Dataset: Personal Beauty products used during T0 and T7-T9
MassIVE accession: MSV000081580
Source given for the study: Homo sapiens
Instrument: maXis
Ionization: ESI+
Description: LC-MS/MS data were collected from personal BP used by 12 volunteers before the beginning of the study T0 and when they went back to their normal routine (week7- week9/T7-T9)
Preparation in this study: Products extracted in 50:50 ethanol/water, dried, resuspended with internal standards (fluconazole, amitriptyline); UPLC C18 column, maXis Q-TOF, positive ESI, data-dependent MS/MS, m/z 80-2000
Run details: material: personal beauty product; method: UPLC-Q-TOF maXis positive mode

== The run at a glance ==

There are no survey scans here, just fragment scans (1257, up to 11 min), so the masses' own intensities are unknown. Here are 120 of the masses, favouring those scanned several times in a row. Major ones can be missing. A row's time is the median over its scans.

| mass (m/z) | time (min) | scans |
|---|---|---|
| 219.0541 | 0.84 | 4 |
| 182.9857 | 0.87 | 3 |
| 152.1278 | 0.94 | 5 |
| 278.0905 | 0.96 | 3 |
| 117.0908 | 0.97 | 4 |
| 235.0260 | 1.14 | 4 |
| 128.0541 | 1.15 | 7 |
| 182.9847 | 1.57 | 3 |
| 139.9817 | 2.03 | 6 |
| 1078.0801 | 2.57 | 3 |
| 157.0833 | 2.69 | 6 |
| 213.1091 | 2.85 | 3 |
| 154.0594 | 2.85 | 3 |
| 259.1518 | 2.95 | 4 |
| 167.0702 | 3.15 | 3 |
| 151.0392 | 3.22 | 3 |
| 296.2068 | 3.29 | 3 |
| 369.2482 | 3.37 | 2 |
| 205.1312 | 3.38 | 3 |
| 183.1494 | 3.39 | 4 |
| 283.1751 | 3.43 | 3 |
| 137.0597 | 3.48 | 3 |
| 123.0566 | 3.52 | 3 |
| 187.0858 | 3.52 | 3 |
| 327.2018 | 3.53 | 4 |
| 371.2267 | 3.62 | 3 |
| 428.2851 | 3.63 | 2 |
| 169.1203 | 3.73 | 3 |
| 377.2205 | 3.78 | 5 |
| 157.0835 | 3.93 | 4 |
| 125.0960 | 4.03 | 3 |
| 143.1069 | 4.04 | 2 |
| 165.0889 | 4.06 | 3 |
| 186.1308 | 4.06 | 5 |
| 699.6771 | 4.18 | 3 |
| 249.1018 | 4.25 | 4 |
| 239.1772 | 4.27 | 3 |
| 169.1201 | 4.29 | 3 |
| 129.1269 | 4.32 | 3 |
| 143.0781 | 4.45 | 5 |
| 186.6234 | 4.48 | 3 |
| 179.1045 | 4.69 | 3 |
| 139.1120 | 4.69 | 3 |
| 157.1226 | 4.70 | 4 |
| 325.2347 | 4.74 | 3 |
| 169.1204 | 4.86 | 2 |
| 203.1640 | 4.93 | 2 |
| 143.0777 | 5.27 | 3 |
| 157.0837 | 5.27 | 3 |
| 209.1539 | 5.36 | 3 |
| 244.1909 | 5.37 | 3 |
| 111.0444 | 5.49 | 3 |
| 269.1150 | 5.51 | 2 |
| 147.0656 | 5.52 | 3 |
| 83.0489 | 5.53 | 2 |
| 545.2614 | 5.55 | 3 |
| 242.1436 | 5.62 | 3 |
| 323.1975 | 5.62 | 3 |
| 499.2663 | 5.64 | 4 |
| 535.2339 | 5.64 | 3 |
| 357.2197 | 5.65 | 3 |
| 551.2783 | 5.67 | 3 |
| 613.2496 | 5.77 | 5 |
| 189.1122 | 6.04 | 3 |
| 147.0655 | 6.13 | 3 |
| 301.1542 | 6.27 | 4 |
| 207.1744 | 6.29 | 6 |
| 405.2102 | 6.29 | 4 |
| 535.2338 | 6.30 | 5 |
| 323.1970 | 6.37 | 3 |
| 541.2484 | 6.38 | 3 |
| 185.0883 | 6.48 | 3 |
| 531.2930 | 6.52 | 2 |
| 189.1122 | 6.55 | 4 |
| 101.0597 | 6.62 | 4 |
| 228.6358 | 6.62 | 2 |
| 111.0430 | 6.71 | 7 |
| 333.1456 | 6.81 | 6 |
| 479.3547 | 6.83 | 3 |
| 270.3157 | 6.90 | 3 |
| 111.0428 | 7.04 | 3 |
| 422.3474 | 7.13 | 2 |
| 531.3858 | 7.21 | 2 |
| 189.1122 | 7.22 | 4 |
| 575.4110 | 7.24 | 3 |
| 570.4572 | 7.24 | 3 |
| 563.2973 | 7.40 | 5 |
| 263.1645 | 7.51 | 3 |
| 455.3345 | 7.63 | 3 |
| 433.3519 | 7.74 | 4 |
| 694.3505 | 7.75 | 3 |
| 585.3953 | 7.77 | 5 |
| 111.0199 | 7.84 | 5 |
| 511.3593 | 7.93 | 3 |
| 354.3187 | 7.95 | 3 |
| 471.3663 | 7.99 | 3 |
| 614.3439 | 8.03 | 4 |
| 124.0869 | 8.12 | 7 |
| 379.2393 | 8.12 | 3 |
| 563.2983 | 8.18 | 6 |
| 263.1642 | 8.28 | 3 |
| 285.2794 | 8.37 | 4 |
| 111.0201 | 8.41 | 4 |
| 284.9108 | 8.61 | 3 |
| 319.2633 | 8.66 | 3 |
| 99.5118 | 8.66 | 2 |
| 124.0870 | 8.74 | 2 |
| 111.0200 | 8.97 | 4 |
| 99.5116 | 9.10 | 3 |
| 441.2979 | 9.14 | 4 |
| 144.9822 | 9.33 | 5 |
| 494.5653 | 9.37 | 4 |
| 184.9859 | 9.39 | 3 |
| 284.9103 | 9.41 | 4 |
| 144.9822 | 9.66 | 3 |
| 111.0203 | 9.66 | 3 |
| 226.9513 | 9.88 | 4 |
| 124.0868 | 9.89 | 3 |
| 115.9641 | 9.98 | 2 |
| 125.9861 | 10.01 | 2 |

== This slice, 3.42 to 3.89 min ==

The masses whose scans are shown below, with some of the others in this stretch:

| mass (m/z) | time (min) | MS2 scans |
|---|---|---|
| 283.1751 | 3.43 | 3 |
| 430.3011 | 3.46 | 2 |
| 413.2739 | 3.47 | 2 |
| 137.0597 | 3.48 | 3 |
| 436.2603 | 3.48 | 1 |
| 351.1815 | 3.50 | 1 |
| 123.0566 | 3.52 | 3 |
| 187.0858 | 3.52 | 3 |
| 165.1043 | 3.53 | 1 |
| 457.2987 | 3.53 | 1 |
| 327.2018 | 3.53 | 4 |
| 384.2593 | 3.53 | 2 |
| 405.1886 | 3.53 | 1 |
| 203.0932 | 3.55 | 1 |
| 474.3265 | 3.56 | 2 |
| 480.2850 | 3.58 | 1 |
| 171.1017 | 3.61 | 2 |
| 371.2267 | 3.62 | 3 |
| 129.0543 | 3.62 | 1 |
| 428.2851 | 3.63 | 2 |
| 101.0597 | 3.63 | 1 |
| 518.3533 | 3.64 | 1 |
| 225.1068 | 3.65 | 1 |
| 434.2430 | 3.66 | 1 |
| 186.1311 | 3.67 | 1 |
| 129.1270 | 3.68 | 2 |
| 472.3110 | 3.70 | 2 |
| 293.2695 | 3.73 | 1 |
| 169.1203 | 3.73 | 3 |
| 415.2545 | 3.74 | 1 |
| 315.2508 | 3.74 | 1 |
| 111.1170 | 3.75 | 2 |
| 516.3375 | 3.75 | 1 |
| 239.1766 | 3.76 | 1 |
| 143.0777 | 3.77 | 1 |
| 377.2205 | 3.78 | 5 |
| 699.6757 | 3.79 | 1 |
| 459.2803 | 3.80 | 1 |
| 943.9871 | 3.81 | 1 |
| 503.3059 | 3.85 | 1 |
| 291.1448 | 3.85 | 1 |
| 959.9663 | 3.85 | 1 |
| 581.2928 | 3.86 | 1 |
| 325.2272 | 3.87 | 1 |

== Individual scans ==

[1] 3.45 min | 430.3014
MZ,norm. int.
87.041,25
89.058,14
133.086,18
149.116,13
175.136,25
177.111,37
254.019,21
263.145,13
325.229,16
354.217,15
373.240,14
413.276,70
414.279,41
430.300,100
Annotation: Ion formula probably C19H44NO9+. This ion alone may not settle the call.

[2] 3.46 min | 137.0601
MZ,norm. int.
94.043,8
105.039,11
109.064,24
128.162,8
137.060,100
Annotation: C8H9O2+; most likely C8H8O2 as [M+H]+. No structure assigned.

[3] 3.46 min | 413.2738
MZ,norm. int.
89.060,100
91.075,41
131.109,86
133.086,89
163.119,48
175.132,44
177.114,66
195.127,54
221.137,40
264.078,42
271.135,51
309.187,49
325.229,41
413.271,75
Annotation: Ion formula probably C19H41O9+. Much of the strong signal is not assigned to this ion.

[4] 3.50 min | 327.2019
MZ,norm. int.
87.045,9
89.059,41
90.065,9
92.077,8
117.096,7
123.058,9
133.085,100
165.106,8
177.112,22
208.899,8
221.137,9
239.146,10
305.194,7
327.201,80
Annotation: Likely heptaethylene glycol, OCCOCCOCCOCCOCCOCCOCCO (C14H30O8, [M+H]+). A better scan would help confirm this. Estimated probability 0.74.
Fragment ions:
87.045: C4H7O2+
89.059: C4H9O2+
133.085: C6H13O3+
177.112: C8H17O4+
221.137: C10H21O5+
327.201: C14H31O8+ precursor
Chance of each structure for C14H30O8 [M+H]+:
heptaethylene glycol, OCCOCCOCCOCCOCCOCCOCCO: 0.74
not listed: 0.26

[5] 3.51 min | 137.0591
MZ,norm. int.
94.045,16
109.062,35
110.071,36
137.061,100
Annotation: Ion formula probably C8H9O2+.

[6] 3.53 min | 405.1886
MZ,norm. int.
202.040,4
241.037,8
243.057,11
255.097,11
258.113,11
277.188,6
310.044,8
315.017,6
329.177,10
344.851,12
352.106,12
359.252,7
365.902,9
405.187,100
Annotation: The ion is C17H34KO8+. This ion alone may not settle the call.

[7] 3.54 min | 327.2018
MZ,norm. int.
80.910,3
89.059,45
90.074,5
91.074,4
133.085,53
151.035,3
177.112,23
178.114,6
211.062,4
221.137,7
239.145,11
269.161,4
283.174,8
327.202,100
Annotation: heptaethylene glycol, OCCOCCOCCOCCOCCOCCOCCO or a close isomer (C14H30O8, [M+H]+). Estimated probability 0.93. Likely class: Organooxygen compounds.
Fragment ions:
89.059: C4H9O2+
91.074: C4H11O2+
133.085: C6H13O3+
177.112: C8H17O4+
221.137: C10H21O5+
269.161: C11H25O7+ (loss of C3H6O)
283.174: C12H27O7+ (loss of C2H4O)
327.202: C14H31O8+ precursor
Chance of each structure for C14H30O8 [M+H]+:
heptaethylene glycol, OCCOCCOCCOCCOCCOCCOCCO: 0.46
not listed: 0.54

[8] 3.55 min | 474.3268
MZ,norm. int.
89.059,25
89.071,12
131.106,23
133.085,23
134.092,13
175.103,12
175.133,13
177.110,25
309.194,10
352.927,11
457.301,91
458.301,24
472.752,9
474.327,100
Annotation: Precursor loses NH3 to 457.301. Fragments with one fitting formula: 89.071 C3H9N2O+, 89.059 C4H9O2+. Possible markers: 89.059 (polyethylene glycol unit).

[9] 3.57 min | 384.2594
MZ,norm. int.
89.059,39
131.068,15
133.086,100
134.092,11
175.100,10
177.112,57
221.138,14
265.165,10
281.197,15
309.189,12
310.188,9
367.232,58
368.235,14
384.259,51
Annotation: C17H38NO8+; most likely C17H34O8 as [M+NH4]+. No structure assigned. Estimated probability 0.86. Likely class: Organooxygen compounds. A better scan would help confirm this.
Fragment ions:
89.059: C4H9O2+
133.086: C6H13O3+
177.112: C8H17O4+
221.138: C10H21O5+
265.165: C12H25O6+
281.197: C13H29O6+
309.189: C14H29O7+ (loss of C3H9NO)
310.188: C13H28NO7+ (loss of C4H10O)
367.232: C17H35O8+ (loss of NH3)
384.259: C17H38NO8+ precursor
Chance of each structure for C17H34O8 [M+NH4]+:
C=C(C)OCCOCCOCCOCCOCCOCCOCCO: 0.16
CC1(C)OCCOCCOCCOCCOCCOCCOCCO1 (in silico): 0.12
not listed: 0.72

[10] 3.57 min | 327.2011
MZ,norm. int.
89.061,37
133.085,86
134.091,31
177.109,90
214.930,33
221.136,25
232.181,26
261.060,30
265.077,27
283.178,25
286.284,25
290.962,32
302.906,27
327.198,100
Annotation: Ion formula probably C14H31O8+. Much of the strong signal is not assigned to this ion.

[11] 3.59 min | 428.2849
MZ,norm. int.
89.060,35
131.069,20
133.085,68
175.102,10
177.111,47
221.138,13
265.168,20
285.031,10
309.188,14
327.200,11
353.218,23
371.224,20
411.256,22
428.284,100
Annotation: Precursor loses NH3 to 411.256. Fragments with one fitting formula: 89.060 C4H9O2+. Possible markers: 89.060 (polyethylene glycol unit).

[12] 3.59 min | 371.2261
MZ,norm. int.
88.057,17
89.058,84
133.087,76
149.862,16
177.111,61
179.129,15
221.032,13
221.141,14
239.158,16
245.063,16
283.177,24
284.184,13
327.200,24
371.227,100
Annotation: Ion formula probably C16H35O9+. A better scan would help confirm this. Estimated probability 0.89.
Fragment ions:
89.058: C4H9O2+
133.087: C6H13O3+
177.111: C8H17O4+
179.129: C8H19O4+
283.177: C12H27O7+ (loss of C4H8O2)
327.200: C14H31O8+ (loss of C2H4O)
371.227: C16H35O9+ precursor

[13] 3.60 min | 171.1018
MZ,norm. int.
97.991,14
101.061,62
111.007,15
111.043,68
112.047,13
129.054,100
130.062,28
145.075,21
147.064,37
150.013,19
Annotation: The ion is C9H15O3+. Estimated probability 1.00.
Fragment ions:
101.061: C5H9O2+ (loss of C4H6O)
111.043: C6H7O2+ (loss of C3H8O)
129.054: C6H9O3+ (loss of C3H6)

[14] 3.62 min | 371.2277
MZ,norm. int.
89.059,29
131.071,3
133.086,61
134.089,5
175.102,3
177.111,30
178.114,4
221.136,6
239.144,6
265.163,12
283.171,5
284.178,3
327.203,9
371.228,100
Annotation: C16H35O9+; most likely C16H34O9 as [M+H]+. No structure assigned. Estimated probability 0.97.
Fragment ions:
89.059: C4H9O2+
131.071: C6H11O3+
133.086: C6H13O3+
177.111: C8H17O4+
265.163: C12H25O6+
327.203: C14H31O8+ (loss of C2H4O)
371.228: C16H35O9+ precursor

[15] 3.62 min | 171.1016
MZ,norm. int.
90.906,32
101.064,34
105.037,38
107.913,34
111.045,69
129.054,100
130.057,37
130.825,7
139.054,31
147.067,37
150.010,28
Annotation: Ion formula probably C9H15O3+. The call may need more than this one scan. Much of the strong signal is not assigned to this ion.

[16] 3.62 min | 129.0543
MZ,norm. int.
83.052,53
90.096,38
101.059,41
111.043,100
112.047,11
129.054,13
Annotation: C6H9O3+; most likely C6H8O3 as [M+H]+. No structure assigned. Estimated probability 0.86.
Fragment ions:
101.059: C5H9O2+ (loss of CO)
111.043: C6H7O2+ (loss of H2O)
129.054: C6H9O3+ precursor
Chance of each structure for C6H8O3 [M+H]+:
2-(hydroxymethyl)-4-methyl-2H-furan-5-one, CC1=CC(CO)OC1=O: 0.07
4,5-dihydroxy-3-methylcyclopent-2-en-1-one, CC1=CC(=O)C(O)C1O: 0.04
2,2-dimethyl-3-oxocyclopropane-1-carboxylic acid, CC1(C)C(=O)C1C(=O)O: 0.03
Furaneol, CC1=C(O)C(=O)C(C)O1: 0.03
not listed: 0.83

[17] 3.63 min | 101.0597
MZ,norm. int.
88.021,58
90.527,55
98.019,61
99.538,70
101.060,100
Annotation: Ion formula probably C5H9O2+. Possibly formed in the source. Much of the strong signal is not assigned to this ion.

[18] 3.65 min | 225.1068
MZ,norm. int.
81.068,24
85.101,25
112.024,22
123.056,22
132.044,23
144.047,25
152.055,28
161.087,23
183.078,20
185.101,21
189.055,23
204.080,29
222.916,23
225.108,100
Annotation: Fragments with one fitting formula: 85.101 C6H13+.

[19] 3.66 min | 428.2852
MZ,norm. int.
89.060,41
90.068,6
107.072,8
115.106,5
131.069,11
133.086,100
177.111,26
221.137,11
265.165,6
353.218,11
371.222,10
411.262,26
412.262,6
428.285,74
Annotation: Ranked ion formulas (unconfirmed): C19H42NO9+ 0.58. Top candidate: [M+NH4]+ of C19H38O9. If C19H42NO9+: peaks explained: 411.262 C19H39O9+, 353.218 C16H33O8+, 265.165 C12H25O6+, 221.137 C10H21O5+, 177.111 C8H17O4+, 133.086 C6H13O3+, 131.069 C6H11O3+, 107.072 C4H11O3+, 89.060 C4H9O2+.

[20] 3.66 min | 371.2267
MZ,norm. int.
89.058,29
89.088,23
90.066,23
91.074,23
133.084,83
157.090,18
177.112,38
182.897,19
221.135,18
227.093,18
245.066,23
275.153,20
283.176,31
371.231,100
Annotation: The ion is C16H35O9+. Much of the strong signal is not assigned to this ion.

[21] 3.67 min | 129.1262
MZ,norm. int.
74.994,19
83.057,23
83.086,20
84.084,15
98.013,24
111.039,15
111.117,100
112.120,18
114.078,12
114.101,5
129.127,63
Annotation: The ion is C8H17O+. A better scan would help confirm this.

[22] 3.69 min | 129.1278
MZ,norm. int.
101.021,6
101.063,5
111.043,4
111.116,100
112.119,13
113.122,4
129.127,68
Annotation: The ion is C8H17O+. A better scan would help confirm this. Estimated probability 0.98.
Fragment ions:
111.116: C8H15+ (loss of H2O)
129.127: C8H17O+ precursor
Chance of each structure for C8H16O [M+H]+:
2,5-diethyloxolane, CCC1CCC(CC)O1: 0.06
2,2,3,4,4-pentamethyloxetane, CC1C(C)(C)OC1(C)C: 0.05
2,2,5,5-Tetramethyltetrahydrofuran, CC1(C)CCC(C)(C)O1: 0.04
3,5-dimethylcyclohexanol, CC1CC(C)CC(O)C1: 0.03
2,5-dimethylhex-5-en-2-ol, C=C(C)CCC(C)(C)O: 0.03
not listed: 0.79

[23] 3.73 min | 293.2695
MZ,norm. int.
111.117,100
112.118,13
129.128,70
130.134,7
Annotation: Unassigned.

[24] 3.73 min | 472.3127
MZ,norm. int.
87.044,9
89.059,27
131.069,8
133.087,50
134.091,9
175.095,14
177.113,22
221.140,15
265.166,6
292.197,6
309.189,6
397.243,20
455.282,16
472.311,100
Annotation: Fragments with one fitting formula: 89.059 C4H9O2+, 87.044 C4H7O2+. Possible markers: 89.059 (polyethylene glycol unit).

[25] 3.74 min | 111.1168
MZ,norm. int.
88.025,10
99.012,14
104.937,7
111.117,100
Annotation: Ion formula probably C8H15+.

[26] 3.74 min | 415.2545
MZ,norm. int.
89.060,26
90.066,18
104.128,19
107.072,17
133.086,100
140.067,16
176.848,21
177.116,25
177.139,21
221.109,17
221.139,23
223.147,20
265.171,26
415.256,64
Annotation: Likely Nonaethylene glycol, OCCOCCOCCOCCOCCOCCOCCOCCOCCO (C18H38O10, [M+H]+).

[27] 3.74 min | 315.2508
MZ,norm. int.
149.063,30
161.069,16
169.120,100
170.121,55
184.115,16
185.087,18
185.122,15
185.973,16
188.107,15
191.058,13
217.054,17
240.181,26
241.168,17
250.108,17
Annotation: The ion is C16H36NaO4+. This ion alone may not settle the call. Much of the strong signal is not assigned to this ion.

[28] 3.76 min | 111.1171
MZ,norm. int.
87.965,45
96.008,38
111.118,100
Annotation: Ion formula probably C8H15+. This ion alone may not settle the call.

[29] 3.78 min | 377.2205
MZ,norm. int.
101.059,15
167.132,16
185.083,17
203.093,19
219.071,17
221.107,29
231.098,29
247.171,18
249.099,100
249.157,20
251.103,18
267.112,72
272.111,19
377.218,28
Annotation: Ranked ion formulas (unconfirmed): C17H34N2O5P+ 0.11.

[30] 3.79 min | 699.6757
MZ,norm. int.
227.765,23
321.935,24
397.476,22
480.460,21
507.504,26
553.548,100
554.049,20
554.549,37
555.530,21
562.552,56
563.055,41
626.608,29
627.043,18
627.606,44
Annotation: Ranked ion formulas (unconfirmed): C46H87N2O2+ 0.37.

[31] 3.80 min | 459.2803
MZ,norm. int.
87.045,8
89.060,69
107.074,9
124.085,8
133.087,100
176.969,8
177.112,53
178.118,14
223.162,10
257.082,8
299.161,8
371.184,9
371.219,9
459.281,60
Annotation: Likely decaethylene glycol, OCCOCCOCCOCCOCCOCCOCCOCCOCCOCCO (C20H42O11, [M+H]+). Estimated probability 0.83. Likely class: Organooxygen compounds.
Fragment ions:
87.045: C4H7O2+
89.060: C4H9O2+
133.087: C6H13O3+
177.112: C8H17O4+
459.281: C20H43O11+ precursor
Chance of each structure for C20H42O11 [M+H]+:
decaethylene glycol, OCCOCCOCCOCCOCCOCCOCCOCCOCCOCCO: 0.83
not listed: 0.17

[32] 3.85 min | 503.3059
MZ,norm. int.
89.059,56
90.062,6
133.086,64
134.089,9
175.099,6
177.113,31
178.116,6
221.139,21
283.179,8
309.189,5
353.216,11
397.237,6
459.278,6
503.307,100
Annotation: C22H46O12, [M+H]+: undecaethylene glycol or an isomer (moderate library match). OCCOCCOCCOCCOCCOCCOCCOCCOCCOCCOCCO.
Fragment ions:
89.059: C4H9O2+
133.086: C6H13O3+
177.113: C8H17O4+
221.139: C10H21O5+
503.307: C22H47O12+ precursor

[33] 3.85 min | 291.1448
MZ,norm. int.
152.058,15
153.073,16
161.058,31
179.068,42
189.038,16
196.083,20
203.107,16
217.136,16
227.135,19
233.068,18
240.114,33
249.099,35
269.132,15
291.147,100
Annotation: Precursor loses C3H6 to 249.099. Ranked ion formulas (unconfirmed): C14H19N4O3+ 0.08.

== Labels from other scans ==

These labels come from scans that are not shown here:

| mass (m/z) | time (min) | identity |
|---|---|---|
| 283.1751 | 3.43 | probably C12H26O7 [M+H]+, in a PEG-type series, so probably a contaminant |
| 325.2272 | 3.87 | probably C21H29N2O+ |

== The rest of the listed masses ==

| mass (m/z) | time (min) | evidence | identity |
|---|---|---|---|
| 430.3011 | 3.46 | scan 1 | tentatively C19H44NO9+, in a PEG-type series, so probably a contaminant |
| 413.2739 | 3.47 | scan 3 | tentatively C19H41O9+ (the spectrum may be mixed) |
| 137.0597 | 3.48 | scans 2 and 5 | probably C8H8O2 [M+H]+ |
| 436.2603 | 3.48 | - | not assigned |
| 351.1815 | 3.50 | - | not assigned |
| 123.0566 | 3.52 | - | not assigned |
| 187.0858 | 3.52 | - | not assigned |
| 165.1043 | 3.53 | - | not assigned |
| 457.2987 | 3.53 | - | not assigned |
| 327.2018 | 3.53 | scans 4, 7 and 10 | likely heptaethylene glycol, C14H30O8 [M+H]+, usually a lab contaminant |
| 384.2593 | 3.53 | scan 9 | probably C17H34O8 [M+NH4]+, in a PEG-type series, so probably a contaminant |
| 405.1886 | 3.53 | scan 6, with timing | probably [M+K]+ of the molecule that gives 384.2593 (C17H34O8), in a PEG-type series, so probably a contaminant |
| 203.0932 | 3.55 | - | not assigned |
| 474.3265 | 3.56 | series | likely a PEG-type polymer or detergent, one of a series 44.026 Da apart in neutral mass |
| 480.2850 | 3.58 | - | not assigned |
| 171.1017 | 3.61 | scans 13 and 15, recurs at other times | C9H15O3+ (perhaps background, or a peak's tail) |
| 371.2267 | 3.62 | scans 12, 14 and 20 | probably C16H34O9 [M+H]+, in a PEG-type series, so probably a contaminant |
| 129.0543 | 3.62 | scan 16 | probably C6H8O3 [M+H]+ |
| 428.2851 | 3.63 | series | likely a PEG-type polymer or detergent, one of a series 44.026 Da apart in neutral mass |
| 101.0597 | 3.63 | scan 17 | tentatively C5H9O2+ (the spectrum may be mixed) |
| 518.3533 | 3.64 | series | likely a PEG-type polymer or detergent, one of a series 44.026 Da apart in neutral mass |
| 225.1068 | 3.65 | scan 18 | not assigned |
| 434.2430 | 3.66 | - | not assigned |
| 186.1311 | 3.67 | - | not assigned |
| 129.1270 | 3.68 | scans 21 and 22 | probably C8H17O+ |
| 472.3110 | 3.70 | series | likely a PEG-type polymer or detergent, one of a series 44.026 Da apart in neutral mass |
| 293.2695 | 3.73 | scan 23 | not assigned |
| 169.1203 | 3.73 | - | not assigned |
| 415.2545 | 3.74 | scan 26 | likely Nonaethylene glycol, C18H38O10 [M+H]+, usually a lab contaminant |
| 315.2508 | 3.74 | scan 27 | probably C16H36NaO4+ (the spectrum may be mixed) |
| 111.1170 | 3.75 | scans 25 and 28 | tentatively C8H15+ |
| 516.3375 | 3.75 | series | likely a PEG-type polymer or detergent, one of a series 44.026 Da apart in neutral mass |
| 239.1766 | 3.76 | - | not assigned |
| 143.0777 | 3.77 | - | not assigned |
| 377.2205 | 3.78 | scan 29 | not assigned |
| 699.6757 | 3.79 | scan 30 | not assigned |
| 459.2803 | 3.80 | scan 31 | likely decaethylene glycol, C20H42O11 [M+H]+, usually a lab contaminant |
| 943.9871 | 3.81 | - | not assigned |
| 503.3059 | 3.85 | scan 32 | tentatively undecaethylene glycol or an isomer, C22H46O12 [M+H]+, usually a lab contaminant |
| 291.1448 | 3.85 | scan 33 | not assigned |
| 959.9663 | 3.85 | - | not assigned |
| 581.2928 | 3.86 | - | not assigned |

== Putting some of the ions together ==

- At 3.53 min, 2 masses probably come from one molecule, C17H34O8, in a PEG-type series, so probably a contaminant: 384.2593 [M+NH4]+ and 405.1886 [M+K]+.